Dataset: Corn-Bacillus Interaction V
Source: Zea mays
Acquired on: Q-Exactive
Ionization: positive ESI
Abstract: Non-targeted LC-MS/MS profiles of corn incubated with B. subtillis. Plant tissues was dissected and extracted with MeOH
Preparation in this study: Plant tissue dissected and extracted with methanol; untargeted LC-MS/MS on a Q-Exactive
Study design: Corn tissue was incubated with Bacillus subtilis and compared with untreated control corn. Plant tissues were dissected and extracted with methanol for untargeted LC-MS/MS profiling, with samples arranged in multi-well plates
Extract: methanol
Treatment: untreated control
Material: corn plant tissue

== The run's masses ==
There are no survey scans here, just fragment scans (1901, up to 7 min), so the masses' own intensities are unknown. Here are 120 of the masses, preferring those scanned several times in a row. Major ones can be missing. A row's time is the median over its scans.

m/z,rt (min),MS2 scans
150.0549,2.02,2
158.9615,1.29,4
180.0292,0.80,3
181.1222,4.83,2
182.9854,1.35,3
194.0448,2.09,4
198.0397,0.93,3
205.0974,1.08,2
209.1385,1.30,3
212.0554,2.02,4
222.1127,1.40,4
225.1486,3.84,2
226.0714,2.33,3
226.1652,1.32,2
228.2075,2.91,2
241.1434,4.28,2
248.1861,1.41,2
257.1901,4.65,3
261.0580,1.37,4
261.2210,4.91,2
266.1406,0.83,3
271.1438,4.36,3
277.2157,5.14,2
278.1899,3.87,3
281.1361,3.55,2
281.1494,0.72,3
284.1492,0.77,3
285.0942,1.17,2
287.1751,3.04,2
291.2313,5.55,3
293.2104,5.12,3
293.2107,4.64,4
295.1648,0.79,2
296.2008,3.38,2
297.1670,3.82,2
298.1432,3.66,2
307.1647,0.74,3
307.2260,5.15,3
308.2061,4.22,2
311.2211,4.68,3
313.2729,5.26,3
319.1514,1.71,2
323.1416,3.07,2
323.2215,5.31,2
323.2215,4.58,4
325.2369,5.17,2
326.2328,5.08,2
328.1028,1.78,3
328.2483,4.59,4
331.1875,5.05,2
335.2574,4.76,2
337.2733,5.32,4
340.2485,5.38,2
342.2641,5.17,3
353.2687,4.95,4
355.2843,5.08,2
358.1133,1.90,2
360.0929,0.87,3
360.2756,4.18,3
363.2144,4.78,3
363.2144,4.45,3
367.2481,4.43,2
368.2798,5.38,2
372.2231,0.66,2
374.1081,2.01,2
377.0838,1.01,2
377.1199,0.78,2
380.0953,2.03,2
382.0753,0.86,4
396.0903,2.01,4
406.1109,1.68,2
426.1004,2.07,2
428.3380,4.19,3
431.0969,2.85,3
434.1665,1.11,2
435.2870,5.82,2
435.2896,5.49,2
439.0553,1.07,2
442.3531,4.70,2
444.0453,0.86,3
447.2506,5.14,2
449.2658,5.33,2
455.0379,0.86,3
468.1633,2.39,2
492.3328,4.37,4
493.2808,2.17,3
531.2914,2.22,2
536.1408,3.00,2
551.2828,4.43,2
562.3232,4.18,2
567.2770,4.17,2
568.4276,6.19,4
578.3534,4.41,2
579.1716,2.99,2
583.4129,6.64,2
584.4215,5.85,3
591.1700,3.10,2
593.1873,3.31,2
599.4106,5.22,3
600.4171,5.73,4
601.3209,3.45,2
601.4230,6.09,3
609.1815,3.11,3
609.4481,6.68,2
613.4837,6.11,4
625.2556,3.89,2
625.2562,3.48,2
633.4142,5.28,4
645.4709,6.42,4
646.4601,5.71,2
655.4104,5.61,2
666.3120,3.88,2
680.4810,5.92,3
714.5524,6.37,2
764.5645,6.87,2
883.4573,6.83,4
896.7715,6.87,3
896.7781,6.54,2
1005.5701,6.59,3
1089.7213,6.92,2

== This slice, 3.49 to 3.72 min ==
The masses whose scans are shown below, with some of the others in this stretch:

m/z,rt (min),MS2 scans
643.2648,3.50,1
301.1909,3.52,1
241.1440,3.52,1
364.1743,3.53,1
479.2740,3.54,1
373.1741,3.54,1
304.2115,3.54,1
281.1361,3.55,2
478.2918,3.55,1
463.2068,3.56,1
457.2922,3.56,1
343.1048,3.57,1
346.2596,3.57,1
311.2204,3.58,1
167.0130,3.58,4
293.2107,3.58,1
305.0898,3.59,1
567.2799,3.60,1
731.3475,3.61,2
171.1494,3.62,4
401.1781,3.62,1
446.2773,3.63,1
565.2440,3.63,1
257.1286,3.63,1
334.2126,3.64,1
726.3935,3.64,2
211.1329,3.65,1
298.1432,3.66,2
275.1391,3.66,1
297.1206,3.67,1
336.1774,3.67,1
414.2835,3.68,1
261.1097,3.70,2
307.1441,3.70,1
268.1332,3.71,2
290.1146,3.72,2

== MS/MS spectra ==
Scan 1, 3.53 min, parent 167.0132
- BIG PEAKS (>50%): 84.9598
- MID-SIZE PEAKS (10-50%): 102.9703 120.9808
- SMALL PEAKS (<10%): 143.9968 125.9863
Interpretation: Likely inorganic or metal-containing ion.

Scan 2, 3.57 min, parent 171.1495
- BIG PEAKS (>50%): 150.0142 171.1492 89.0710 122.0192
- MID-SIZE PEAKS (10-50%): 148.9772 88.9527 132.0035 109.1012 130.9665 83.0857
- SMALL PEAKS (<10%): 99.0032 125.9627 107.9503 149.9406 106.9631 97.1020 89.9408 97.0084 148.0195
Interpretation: Best ion formula, uncertain: C9H19N2O+. This spectrum alone may not be enough to confirm it. Much of the strong signal is not assigned to this ion.

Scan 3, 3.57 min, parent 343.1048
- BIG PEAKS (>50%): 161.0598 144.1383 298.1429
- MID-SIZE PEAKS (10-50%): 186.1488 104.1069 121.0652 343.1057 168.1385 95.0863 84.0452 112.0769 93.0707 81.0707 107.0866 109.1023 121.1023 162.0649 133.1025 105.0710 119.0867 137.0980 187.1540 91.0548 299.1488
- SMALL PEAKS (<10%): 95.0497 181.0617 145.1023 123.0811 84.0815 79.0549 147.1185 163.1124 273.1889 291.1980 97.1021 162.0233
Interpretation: Low-mass fragments fit 121.0652 C8H9O+, 104.1069 C5H14NO+, 95.0863 C7H11+, 93.0707 C7H9+, 84.0452 C4H6NO+. Often a marker: 104.1069 (choline), 84.0452 (glutamate or glutamine fragment); isomers are possible. No confident formula. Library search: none.

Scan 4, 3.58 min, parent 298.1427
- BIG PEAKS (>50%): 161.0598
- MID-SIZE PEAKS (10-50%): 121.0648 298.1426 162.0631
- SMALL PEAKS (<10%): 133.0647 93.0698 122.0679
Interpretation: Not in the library, but it fragments like n-trans-caffeoyltyramine (O=C(C=Cc1ccc(O)c(O)c1)NCCc1ccc(O)cc1) offset by -1.9793 = +CH2 -O. Likely C18H19NO3, observed as [M+H]+. The formula is firmer than the structure.

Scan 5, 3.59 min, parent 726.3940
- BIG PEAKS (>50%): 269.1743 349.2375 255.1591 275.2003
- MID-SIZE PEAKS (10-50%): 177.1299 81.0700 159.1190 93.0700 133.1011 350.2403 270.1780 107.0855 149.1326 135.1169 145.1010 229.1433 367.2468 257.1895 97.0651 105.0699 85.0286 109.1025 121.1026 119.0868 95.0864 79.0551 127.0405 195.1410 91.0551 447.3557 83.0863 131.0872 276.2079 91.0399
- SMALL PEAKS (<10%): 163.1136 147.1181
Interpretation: Best ion formula, uncertain: C33H60NO16+.

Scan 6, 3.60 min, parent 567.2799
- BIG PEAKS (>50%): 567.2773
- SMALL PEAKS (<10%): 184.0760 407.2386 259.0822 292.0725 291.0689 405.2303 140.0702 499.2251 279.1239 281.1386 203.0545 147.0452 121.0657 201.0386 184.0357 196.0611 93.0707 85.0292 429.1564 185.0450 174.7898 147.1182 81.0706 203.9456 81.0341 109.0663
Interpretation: Low-mass fragments fit 121.0657 C8H9O+, 93.0707 C7H9+, 85.0292 C4H5O2+, 81.0706 C6H9+, 81.0341 C5H5O+. No confident formula. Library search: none.

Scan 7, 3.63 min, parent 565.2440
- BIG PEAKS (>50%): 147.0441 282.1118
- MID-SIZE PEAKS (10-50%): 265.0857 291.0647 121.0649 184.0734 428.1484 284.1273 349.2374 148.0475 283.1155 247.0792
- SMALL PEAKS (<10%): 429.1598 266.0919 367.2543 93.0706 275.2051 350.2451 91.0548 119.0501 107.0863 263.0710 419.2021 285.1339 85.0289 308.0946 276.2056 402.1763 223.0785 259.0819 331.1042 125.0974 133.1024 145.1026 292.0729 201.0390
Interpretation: Low-mass fragments fit 107.0863 C8H11+, 93.0706 C7H9+, 91.0548 C7H7+. No confident formula. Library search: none.

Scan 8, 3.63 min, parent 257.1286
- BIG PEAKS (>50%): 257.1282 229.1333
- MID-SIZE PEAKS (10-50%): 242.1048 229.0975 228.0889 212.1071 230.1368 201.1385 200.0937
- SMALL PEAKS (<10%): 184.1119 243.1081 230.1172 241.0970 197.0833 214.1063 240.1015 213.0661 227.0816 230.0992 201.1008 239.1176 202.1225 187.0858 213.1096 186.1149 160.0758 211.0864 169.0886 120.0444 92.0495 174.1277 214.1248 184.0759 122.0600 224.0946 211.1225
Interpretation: Composition C15H17N2O2+; not identified further.

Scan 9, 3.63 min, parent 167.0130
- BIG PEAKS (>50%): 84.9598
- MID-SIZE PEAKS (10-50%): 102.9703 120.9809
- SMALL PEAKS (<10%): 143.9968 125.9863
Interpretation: Likely inorganic or metal-containing ion.

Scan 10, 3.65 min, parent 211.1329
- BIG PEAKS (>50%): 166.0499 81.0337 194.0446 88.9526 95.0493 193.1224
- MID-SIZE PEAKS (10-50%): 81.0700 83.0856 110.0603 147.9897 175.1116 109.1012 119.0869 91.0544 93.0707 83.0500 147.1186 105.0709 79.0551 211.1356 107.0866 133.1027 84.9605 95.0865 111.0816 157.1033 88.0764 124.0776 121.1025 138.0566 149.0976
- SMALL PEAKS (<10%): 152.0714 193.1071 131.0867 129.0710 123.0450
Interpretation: Losses from the precursor: H2O to 193.1224, 2 H2O to 175.1116. Composition C12H19O3+; not identified further.

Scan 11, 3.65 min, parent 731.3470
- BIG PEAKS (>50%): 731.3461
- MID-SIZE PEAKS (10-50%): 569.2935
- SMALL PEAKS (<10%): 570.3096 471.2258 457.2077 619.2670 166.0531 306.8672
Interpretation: Losses from the precursor: C6H10O5 to 569.2935. Ion C33H56NaO16+, likely [M+Na]+ of C33H56O16; structure open. This ion alone may not settle the call.

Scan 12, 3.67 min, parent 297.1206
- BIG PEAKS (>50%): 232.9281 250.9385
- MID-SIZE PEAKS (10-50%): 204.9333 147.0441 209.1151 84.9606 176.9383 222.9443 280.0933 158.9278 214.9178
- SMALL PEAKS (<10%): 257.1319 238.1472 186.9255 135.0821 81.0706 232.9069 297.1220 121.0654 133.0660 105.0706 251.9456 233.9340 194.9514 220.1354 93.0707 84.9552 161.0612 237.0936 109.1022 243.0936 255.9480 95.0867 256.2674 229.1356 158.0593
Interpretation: Losses from the precursor: NH3 to 280.0933. Composition C15H18N2NaO3+; not identified further. This ion alone may not settle the call. Much of the strong signal is not assigned to this ion.

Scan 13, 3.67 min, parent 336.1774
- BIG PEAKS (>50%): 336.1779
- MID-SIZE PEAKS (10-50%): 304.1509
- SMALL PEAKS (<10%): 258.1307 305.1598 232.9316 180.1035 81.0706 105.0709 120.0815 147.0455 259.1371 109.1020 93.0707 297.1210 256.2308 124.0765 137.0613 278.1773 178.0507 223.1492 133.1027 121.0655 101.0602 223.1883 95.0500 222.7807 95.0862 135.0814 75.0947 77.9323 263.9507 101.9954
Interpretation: Losses from the precursor: CH4O to 304.1509, C6H6 to 258.1307. Best ion formula, uncertain: C16H27NNaO5+. This ion alone may not settle the call.

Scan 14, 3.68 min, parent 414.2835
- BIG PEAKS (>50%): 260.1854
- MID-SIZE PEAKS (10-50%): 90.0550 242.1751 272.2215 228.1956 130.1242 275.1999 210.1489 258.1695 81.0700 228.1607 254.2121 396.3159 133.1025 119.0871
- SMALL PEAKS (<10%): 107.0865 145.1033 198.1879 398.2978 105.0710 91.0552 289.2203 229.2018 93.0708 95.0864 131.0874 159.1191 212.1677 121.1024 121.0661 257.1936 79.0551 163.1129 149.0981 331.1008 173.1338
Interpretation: Best ion formula, uncertain: C22H40NO6+. This scan alone may not settle the call.

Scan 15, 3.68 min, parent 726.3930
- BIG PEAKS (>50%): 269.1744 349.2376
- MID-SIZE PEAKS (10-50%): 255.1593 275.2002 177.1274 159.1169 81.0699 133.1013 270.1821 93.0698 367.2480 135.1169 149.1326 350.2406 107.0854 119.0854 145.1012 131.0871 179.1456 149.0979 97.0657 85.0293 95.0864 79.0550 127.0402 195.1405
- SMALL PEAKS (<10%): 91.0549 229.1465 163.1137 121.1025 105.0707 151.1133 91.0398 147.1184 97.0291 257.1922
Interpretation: Comes out with scan 11, and the two masses fit one molecule, C33H56O16, as [M+Na]+ there and [M+NH4]+ here. That would make the ion C33H60NO16+.

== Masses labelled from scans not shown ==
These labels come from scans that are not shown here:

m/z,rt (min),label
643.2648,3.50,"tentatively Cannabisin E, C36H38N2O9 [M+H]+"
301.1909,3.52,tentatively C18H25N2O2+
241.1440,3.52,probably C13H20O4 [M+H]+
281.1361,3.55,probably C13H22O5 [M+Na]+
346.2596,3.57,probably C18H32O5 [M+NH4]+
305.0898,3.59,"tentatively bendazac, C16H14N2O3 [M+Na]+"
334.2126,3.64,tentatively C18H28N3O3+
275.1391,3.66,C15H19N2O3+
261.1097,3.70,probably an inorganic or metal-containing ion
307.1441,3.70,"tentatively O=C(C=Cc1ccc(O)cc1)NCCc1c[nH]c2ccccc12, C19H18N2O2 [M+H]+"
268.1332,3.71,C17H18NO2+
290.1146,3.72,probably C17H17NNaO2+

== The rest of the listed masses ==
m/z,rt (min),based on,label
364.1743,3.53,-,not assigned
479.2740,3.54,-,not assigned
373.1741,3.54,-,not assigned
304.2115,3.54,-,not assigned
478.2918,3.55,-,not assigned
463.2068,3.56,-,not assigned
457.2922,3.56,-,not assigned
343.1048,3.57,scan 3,not assigned
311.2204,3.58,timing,probably [M+H-H2O]+ of the molecule that gives 346.2596 (C18H32O5)
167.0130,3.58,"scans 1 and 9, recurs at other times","probably an inorganic or metal-containing ion (perhaps background, or a peak's tail)"
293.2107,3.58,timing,probably [M+H-2H2O]+ of the molecule that gives 346.2596 (C18H32O5)
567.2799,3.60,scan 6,not assigned
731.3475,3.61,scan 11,probably C33H56O16 [M+Na]+
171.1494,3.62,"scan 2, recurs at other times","tentatively C9H19N2O+ (the spectrum may be mixed) (perhaps background, or a peak's tail)"
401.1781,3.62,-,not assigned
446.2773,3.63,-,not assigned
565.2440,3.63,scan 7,not assigned
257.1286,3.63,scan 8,C15H17N2O2+
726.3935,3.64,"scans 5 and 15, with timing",probably [M+NH4]+ of the molecule that gives 731.3475 (C33H56O16)
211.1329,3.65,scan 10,probably C12H19O3+
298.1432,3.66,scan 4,probably C18H19NO3 [M+H]+
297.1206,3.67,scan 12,probably C15H18N2NaO3+ (the spectrum may be mixed)
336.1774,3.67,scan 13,tentatively C16H27NNaO5+
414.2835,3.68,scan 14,tentatively C22H40NO6+

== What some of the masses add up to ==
- At 3.57 min, 3 masses probably come from one molecule, C18H32O5: 346.2596 [M+NH4]+, 311.2204 [M+H-H2O]+ and 293.2107 [M+H-2H2O]+.
- At 3.61 min, 2 masses probably come from one molecule, C33H56O16: 731.3475 [M+Na]+ and 726.3935 [M+NH4]+.